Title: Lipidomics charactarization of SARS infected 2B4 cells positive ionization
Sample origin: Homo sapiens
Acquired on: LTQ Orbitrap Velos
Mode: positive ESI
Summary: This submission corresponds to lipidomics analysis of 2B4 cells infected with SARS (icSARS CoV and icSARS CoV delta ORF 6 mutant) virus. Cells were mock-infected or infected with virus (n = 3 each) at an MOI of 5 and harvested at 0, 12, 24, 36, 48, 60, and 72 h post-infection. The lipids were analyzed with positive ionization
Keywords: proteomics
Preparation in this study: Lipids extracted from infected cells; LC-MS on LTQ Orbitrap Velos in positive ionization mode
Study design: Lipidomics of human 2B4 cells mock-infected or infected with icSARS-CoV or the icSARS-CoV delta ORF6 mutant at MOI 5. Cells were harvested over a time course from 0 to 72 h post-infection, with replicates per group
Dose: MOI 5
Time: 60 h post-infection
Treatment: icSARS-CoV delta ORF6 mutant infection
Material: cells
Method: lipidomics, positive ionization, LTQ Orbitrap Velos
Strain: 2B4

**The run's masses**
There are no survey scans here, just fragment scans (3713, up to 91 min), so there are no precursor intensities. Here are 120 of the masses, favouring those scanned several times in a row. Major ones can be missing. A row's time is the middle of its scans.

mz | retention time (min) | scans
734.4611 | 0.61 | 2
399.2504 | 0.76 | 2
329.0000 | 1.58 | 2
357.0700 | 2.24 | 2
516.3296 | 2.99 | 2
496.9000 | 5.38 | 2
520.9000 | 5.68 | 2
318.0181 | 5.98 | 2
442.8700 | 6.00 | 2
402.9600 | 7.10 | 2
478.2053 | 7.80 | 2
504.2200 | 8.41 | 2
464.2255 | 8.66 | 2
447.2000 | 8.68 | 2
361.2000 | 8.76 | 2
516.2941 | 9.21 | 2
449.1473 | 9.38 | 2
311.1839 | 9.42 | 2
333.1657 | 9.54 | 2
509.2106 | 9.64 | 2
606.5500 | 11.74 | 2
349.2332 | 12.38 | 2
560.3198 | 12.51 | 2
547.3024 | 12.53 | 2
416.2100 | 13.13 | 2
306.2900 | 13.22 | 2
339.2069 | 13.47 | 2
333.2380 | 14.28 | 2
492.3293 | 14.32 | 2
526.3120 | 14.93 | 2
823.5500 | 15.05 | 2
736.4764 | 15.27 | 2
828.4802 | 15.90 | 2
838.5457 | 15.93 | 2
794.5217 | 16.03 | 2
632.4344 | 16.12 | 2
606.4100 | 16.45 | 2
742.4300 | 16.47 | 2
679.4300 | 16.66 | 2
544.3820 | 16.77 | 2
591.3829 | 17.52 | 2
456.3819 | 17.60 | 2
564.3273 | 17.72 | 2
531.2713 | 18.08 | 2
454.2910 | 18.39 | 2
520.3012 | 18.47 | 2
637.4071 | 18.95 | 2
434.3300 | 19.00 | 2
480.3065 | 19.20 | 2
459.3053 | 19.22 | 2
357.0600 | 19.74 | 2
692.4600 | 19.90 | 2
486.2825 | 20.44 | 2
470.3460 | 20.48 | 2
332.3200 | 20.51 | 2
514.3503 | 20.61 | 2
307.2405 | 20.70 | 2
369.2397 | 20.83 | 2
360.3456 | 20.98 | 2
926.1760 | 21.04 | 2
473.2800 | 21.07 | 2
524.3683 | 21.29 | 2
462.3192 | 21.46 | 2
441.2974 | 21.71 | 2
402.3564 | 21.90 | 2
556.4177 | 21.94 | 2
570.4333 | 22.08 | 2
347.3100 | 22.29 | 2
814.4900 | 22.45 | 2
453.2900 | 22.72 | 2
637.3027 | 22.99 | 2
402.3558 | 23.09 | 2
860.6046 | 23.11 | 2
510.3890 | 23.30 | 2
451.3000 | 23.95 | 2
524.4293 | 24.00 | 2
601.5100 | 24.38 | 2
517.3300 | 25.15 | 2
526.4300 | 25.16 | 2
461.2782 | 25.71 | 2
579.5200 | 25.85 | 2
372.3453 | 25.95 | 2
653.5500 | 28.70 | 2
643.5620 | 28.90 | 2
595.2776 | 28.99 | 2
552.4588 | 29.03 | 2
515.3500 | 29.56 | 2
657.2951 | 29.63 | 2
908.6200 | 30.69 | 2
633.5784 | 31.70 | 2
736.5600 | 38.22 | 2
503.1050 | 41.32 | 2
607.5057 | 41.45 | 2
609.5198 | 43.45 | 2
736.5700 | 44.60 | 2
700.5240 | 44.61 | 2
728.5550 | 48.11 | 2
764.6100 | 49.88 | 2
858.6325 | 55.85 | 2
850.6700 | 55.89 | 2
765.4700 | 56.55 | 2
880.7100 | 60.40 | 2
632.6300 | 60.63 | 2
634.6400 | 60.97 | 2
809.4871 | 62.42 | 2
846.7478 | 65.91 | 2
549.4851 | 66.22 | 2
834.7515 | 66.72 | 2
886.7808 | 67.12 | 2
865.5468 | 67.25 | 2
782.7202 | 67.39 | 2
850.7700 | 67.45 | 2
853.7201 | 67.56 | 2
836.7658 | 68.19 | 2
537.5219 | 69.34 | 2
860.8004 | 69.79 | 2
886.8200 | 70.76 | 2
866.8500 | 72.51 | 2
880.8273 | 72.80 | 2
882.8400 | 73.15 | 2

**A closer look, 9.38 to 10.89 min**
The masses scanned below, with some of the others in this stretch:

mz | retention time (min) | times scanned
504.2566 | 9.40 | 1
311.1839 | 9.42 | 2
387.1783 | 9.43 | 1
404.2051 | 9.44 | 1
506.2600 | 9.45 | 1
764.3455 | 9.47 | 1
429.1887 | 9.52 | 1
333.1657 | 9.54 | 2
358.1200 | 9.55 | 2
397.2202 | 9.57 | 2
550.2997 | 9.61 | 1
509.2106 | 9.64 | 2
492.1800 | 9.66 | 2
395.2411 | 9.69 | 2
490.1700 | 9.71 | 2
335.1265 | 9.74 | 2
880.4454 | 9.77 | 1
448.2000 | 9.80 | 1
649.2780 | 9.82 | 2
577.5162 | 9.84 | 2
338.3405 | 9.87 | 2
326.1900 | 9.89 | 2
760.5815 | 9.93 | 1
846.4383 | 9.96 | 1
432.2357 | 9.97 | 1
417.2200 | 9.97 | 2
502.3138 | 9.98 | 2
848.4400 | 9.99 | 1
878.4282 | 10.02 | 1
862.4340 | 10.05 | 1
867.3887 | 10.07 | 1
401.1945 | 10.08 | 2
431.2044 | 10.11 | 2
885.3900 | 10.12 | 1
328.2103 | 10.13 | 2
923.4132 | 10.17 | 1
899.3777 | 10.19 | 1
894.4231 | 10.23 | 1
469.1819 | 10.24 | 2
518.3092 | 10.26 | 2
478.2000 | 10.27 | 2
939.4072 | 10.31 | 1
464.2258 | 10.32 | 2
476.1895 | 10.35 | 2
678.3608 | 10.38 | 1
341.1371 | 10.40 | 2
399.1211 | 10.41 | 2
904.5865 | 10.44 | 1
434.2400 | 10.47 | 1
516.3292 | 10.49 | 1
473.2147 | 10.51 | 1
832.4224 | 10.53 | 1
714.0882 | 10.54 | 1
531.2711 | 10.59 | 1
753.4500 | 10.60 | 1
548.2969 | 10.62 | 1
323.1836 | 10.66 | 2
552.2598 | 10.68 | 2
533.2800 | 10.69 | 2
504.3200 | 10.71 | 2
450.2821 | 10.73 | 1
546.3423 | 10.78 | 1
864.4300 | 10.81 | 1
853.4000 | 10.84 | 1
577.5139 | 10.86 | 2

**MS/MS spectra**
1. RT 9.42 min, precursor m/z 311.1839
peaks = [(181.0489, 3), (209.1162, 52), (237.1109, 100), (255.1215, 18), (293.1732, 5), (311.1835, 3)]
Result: Ion C17H27O5+, likely [M+H]+ of C17H26O5; structure open.
Peak assignments: 311.1835 C17H27O5+ precursor | 293.1732 C17H25O4+ | 255.1215 C13H19O5+ | 237.1109 C13H17O4+ | 209.1162 C12H17O3+

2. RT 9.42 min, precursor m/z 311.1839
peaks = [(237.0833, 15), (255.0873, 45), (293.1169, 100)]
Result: Tentative composition C17H27O5+. This scan alone may not settle the call. Some main peaks are unassigned, so the spectrum may be mixed.

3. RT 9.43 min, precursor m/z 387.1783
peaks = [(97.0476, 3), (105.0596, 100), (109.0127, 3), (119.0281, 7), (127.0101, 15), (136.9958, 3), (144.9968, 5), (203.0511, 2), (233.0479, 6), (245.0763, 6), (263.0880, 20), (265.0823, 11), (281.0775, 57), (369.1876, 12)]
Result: Tentative composition C22H27O6+. This scan alone may not settle the call. Some main peaks are unassigned, so the spectrum may be mixed.

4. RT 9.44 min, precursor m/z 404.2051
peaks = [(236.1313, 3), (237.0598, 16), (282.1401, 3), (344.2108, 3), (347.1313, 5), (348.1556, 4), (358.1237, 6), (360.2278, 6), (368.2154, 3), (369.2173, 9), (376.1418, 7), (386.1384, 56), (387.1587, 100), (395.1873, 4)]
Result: Tentative composition C22H30NO6+. This scan alone may not settle the call. Some main peaks are unassigned, so the spectrum may be mixed.

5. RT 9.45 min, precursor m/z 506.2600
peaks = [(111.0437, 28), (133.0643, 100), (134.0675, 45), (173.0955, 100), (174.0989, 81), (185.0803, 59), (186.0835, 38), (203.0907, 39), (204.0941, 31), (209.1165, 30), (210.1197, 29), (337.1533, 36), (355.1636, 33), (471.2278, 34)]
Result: Small ions: 111.0437 C6H7O2+. Formula: undetermined. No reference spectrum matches.

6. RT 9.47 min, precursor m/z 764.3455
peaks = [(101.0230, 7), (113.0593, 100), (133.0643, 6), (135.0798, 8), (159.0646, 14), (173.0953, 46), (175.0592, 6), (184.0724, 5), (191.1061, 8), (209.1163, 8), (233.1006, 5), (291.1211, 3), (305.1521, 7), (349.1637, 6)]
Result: Ion C38H54NO15+, likely [M+NH4]+ of C38H50O15; structure open.
Peak assignments: 349.1637 C19H25O6+ | 305.1521 C21H21O2+ | 233.1006 C10H17O6+ | 209.1163 C12H17O3+ | 191.1061 C12H15O2+ | 175.0592 C7H11O5+ | 173.0953 C12H13O+ | 159.0646 C7H11O4+ | 135.0798 C9H11O+ | 133.0643 C9H9O+ | 113.0593 C6H9O2+ | 101.0230 C4H5O3+

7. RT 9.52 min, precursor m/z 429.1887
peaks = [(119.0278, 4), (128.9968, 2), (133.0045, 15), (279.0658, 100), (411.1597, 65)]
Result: Tentative composition C24H29O7+. This scan alone may not settle the call. Some main peaks are unassigned, so the spectrum may be mixed.

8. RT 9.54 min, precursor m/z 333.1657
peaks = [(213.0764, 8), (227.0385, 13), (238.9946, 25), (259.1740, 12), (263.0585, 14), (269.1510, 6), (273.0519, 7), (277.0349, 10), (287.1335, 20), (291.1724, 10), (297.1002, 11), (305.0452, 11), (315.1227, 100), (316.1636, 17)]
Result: Tentative composition C17H26NaO5+. Some main peaks are unassigned, so the spectrum may be mixed.

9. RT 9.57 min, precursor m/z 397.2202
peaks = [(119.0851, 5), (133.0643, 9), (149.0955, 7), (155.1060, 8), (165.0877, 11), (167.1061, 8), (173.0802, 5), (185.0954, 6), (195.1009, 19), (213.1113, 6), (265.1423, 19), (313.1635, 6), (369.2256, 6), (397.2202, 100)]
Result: Tentative composition C21H33O7+.
Peak assignments: 397.2202 C21H33O7+ precursor | 369.2256 C20H33O6+ | 313.1635 C16H25O6+ | 265.1423 C15H21O4+ | 213.1113 C11H17O4+ | 195.1009 C11H15O3+ | 185.0954 C13H13O+ | 173.0802 C8H13O4+ | 167.1061 C10H15O2+ | 155.1060 C9H15O2+ | 149.0955 C10H13O+ | 133.0643 C9H9O+ | 119.0851 C9H11+

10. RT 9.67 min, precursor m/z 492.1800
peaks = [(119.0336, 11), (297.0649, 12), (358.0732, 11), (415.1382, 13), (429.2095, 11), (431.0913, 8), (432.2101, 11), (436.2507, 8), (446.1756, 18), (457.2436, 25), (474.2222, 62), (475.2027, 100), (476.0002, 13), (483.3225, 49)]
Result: Mass differences fit CH2O2 to 446.1756. Small ions: 119.0336 C4H7O4+. Formula: undetermined. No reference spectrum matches.

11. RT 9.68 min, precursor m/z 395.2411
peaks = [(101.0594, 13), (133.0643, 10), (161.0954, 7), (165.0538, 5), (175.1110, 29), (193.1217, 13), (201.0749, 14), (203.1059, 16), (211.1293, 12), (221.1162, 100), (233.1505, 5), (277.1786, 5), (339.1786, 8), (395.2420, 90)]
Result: Candidate ion formulas, none certain: C22H35O6+, score 0.61. If C22H35O6+: fragment formulas: 339.1786 C18H27O6+, 277.1786 C17H25O3+, 221.1162 C13H17O3+, 203.1059 C13H15O2+, 201.0749 C9H13O5+, 193.1217 C12H17O2+, 175.1110 C12H15O+, 165.0538 C9H9O3+, 161.0954 C11H13O+, 133.0643 C9H9O+, 101.0594 C5H9O2+. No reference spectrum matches.

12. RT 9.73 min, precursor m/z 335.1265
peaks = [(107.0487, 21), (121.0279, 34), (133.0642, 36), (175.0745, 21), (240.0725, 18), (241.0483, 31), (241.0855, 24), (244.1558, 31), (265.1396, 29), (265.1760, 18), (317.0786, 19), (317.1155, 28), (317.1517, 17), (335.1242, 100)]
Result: Mass differences fit H2O to 317.1155. Small ions: 107.0487 C7H7O+. Formula: undetermined. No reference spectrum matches.

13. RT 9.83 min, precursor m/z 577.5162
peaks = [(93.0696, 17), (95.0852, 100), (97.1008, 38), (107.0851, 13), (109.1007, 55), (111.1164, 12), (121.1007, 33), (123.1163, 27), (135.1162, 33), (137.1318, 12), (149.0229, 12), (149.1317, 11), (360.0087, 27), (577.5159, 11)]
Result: Ion C37H69O4+, likely [M+H-H2O]+ of C37H70O5; structure open. Likely class: Glycerolipids.
Peak assignments: 577.5159 C37H69O4+ precursor | 149.1317 C11H17+ | 137.1318 C10H17+ | 135.1162 C10H15+ | 123.1163 C9H15+ | 121.1007 C9H13+ | 111.1164 C8H15+ | 109.1007 C8H13+ | 107.0851 C8H11+ | 97.1008 C7H13+ | 95.0852 C7H11+ | 93.0696 C7H9+

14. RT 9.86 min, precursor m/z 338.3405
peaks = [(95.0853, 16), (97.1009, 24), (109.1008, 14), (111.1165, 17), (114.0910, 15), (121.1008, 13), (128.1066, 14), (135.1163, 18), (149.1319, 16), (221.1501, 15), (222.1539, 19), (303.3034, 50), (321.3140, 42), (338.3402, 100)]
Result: Ion C22H44NO+, likely [M+H]+ of C22H43NO; structure open.
Peak assignments: 338.3402 C22H44NO+ precursor | 321.3140 C22H41O+ | 303.3034 C22H39+ | 149.1319 C11H17+ | 135.1163 C10H15+ | 128.1066 C7H14NO+ | 121.1008 C9H13+ | 114.0910 C6H12NO+ | 111.1165 C8H15+ | 109.1008 C8H13+ | 97.1009 C7H13+ | 95.0853 C7H11+

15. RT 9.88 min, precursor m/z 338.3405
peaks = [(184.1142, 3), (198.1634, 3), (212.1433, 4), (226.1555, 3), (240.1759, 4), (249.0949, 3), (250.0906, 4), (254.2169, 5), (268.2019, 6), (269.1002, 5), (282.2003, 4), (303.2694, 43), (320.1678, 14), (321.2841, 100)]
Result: Composition C22H44NO+; not identified further. This scan alone may not settle the call. Some main peaks are unassigned, so the spectrum may be mixed.

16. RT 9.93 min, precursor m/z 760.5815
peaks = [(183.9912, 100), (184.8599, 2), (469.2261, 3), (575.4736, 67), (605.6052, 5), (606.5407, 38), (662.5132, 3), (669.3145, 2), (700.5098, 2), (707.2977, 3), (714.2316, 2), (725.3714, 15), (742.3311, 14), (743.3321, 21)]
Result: Probably PC 34:1, C42H82NO8P, as [M+H]+.
Peak assignments: 606.5407 C38H72NO4+ | 183.9912 C7H5O4P+•

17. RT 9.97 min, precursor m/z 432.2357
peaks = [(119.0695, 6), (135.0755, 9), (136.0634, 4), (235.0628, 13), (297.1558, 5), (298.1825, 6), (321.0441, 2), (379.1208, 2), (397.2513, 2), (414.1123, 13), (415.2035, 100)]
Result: Tentative composition C24H34NO6+. This scan alone may not settle the call.

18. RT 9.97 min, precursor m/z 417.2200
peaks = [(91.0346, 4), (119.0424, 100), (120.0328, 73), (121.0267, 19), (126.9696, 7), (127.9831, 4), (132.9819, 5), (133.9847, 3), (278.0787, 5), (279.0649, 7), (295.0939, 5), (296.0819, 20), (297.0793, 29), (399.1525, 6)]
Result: Tentative composition C23H33N2O3S+. This scan alone may not settle the call. Some main peaks are unassigned, so the spectrum may be mixed.

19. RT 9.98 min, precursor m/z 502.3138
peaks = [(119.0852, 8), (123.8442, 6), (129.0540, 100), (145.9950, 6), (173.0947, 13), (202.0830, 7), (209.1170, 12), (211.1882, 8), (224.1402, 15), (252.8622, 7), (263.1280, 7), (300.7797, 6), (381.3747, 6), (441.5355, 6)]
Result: Ion C29H44NO6+, likely [M+NH4]+ of C29H40O6; structure open. Likely class: Benzene and substituted derivatives.
Peak assignments: 224.1402 C13H20O3+• | 209.1170 C12H17O3+ | 173.0947 C12H13O+ | 129.0540 C6H9O3+ | 119.0852 C9H11+

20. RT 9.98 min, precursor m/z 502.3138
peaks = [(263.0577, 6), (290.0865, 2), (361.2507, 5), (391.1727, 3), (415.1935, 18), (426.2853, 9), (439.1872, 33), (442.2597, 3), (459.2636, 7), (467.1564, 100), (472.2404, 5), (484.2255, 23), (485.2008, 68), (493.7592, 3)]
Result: Composition C29H44NO6+; not identified further. This scan alone may not settle the call. Some main peaks are unassigned, so the spectrum may be mixed.

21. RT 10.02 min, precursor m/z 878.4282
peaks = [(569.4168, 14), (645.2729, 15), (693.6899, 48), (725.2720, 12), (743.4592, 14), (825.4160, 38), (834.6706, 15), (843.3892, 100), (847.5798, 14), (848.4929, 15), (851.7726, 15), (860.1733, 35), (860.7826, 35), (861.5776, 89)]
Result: Tentative composition C48H64NO14+. This ion alone may not settle the call. Some main peaks are unassigned, so the spectrum may be mixed.

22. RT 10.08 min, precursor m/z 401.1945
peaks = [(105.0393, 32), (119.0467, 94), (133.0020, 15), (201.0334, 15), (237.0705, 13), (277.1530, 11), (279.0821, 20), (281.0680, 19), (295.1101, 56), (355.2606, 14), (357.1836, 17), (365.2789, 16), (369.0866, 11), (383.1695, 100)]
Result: Composition C23H29O6+; not identified further. This scan alone may not settle the call. Some main peaks are unassigned, so the spectrum may be mixed.

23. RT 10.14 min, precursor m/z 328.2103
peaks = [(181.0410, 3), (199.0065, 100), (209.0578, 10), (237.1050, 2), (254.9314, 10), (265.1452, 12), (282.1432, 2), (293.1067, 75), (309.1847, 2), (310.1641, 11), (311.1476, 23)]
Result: Tentative composition C17H30NO5+. This scan alone may not settle the call. Some main peaks are unassigned, so the spectrum may be mixed.

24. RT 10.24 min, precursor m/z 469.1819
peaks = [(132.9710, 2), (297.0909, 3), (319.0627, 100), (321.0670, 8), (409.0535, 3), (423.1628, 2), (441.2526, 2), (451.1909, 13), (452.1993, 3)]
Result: Tentative composition C25H24F3N4O2+.

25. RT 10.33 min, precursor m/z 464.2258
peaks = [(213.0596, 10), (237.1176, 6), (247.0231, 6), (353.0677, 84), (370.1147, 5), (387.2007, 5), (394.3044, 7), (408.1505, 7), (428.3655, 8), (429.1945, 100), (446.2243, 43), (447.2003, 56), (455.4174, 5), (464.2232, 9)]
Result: Tentative composition C24H34NO8+. This ion alone may not settle the call.

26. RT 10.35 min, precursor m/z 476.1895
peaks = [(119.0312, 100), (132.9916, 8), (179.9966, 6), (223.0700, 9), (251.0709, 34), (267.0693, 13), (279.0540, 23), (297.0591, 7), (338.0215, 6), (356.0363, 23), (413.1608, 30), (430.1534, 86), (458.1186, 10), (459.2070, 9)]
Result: Tentative composition C24H30NO9+. This scan alone may not settle the call.

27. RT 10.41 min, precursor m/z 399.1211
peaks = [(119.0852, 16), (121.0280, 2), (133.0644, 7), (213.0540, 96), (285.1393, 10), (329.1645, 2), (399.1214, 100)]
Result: Tentative composition C25H19O5+.
Ranked candidates for C25H18O5 [M+H]+: bis[4-(4-hydroxyphenoxy)phenyl]methanone, O=C(c1ccc(Oc2ccc(O)cc2)cc1)c1ccc(Oc2ccc(O)cc2)cc1: 0.24 | bis[4-hydroxy-2-(4-hydroxyphenyl)phenyl]methanone, O=C(c1ccc(O)cc1-c1ccc(O)cc1)c1ccc(O)cc1-c1ccc(O)cc1: 0.09 | bis[4-(3-hydroxyphenoxy)phenyl]methanone, O=C(c1ccc(Oc2cccc(O)c2)cc1)c1ccc(Oc2cccc(O)c2)cc1: 0.07 | bis[4-(2-hydroxyphenoxy)phenyl]methanone, O=C(c1ccc(Oc2ccccc2O)cc1)c1ccc(Oc2ccccc2O)cc1: 0.05 | bis[3-hydroxy-2-(4-hydroxyphenyl)phenyl]methanone, O=C(c1cccc(O)c1-c1ccc(O)cc1)c1cccc(O)c1-c1ccc(O)cc1: 0.04 | not listed: 0.51
Peak assignments: 399.1214 C25H19O5+ precursor | 213.0540 C13H9O3+ | 133.0644 C9H9O+ | 119.0852 C9H11+

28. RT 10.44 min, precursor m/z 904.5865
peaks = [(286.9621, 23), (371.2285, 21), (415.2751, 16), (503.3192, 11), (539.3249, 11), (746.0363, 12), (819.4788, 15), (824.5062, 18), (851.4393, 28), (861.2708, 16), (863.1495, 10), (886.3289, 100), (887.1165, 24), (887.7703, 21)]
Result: Tentative composition C47H87NO13P+. Some main peaks are unassigned, so the spectrum may be mixed.

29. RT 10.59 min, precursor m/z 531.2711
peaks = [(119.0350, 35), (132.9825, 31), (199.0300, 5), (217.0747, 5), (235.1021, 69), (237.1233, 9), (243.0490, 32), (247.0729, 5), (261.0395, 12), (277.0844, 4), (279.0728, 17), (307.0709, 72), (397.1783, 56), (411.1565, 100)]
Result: Tentative composition C33H39O6+. This ion alone may not settle the call. Some main peaks are unassigned, so the spectrum may be mixed.

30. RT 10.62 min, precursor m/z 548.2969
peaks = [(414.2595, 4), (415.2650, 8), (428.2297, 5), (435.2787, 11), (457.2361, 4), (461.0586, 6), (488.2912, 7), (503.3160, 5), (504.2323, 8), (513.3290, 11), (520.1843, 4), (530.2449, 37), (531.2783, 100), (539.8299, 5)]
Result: Tentative composition C33H42NO6+. This scan alone may not settle the call.

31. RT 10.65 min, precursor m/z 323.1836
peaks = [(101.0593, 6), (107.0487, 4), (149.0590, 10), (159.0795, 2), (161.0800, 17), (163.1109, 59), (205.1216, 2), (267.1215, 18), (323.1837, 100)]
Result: Tentative composition C18H27O5+.
Ranked candidates for C18H26O5 [M+H]+: CC(C)(C)c1cc(CCC(=O)OCC2(CO)COC2)ccc1O (in silico): 0.14 | not listed: 0.86
Peak assignments: 323.1837 C18H27O5+ precursor | 267.1215 C14H19O5+ | 163.1109 C11H15O+ | 161.0800 C7H13O4+ | 149.0590 C9H9O2+ | 107.0487 C7H7O+ | 101.0593 C5H9O2+

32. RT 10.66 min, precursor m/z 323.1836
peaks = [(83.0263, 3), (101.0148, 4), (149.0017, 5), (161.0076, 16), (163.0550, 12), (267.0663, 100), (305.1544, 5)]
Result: Tentative composition C18H27O5+. This scan alone may not settle the call. Some main peaks are unassigned, so the spectrum may be mixed.

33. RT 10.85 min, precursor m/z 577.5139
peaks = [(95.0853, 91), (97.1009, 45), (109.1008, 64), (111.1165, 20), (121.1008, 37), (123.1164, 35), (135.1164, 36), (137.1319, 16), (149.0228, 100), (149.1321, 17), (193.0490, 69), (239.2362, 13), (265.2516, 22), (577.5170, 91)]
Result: Composition C37H69O4+; not identified further.
Peak assignments: 577.5170 C37H69O4+ precursor | 265.2516 C18H33O+ | 239.2362 C16H31O+ | 149.1321 C11H17+ | 137.1319 C10H17+ | 135.1164 C10H15+ | 123.1164 C9H15+ | 121.1008 C9H13+ | 111.1165 C8H15+ | 109.1008 C8H13+ | 97.1009 C7H13+ | 95.0853 C7H11+

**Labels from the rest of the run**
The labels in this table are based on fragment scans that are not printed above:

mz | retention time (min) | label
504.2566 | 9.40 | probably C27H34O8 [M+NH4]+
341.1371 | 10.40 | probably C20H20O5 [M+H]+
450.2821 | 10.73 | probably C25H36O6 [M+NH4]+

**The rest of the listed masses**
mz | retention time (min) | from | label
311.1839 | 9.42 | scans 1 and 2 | probably C17H26O5 [M+H]+
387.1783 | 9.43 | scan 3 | tentatively C22H27O6+ (the spectrum may be mixed)
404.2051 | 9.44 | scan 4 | tentatively C22H30NO6+ (the spectrum may be mixed)
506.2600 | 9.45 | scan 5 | no label
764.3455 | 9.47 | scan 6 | probably C38H50O15 [M+NH4]+
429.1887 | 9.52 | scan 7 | tentatively C24H29O7+ (the spectrum may be mixed)
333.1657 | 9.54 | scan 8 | tentatively C17H26NaO5+ (the spectrum may be mixed)
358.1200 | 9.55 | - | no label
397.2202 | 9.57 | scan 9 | tentatively C21H33O7+
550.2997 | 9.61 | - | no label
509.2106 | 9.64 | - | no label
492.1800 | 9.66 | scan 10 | no label
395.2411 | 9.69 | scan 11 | no label
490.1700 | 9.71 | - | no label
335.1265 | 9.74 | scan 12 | no label
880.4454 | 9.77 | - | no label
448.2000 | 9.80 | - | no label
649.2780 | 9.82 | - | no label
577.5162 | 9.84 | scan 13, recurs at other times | probably C37H70O5 [M+H-H2O]+ (perhaps background, or a peak's tail)
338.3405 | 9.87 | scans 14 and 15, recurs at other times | probably C22H43NO [M+H]+ (perhaps background, or a peak's tail)
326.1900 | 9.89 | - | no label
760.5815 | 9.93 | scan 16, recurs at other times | likely PC 34:1, C42H82NO8P [M+H]+ (perhaps background, or a peak's tail)
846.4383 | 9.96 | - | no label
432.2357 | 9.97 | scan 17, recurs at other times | tentatively C24H34NO6+ (perhaps background, or a peak's tail)
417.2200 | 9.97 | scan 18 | tentatively C23H33N2O3S+ (the spectrum may be mixed)
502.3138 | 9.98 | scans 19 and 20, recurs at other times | probably C29H40O6 [M+NH4]+ (perhaps background, or a peak's tail)
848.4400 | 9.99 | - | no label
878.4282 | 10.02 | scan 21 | tentatively C48H64NO14+ (the spectrum may be mixed)
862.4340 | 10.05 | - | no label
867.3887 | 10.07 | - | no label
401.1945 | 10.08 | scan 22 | probably C23H29O6+ (the spectrum may be mixed)
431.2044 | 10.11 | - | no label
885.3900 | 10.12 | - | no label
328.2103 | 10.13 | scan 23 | tentatively C17H30NO5+ (the spectrum may be mixed)
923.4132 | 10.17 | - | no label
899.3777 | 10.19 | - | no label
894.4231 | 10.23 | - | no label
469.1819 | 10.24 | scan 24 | tentatively C25H24F3N4O2+
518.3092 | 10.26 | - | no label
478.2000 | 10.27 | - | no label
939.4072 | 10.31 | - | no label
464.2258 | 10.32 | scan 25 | tentatively C24H34NO8+
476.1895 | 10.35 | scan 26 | tentatively C24H30NO9+
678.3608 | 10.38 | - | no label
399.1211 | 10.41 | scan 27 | tentatively C25H19O5+
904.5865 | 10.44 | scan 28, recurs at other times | tentatively C47H87NO13P+ (the spectrum may be mixed) (perhaps background, or a peak's tail)
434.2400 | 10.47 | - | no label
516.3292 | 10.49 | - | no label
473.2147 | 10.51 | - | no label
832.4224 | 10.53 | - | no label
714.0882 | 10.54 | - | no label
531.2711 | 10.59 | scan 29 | tentatively C33H39O6+ (the spectrum may be mixed)
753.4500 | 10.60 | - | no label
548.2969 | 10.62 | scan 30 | tentatively C33H42NO6+
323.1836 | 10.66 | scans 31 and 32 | tentatively C18H27O5+
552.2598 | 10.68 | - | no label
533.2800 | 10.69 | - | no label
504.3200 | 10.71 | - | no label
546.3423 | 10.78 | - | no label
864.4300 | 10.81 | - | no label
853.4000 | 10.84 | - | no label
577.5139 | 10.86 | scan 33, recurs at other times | C37H69O4+ (perhaps background, or a peak's tail)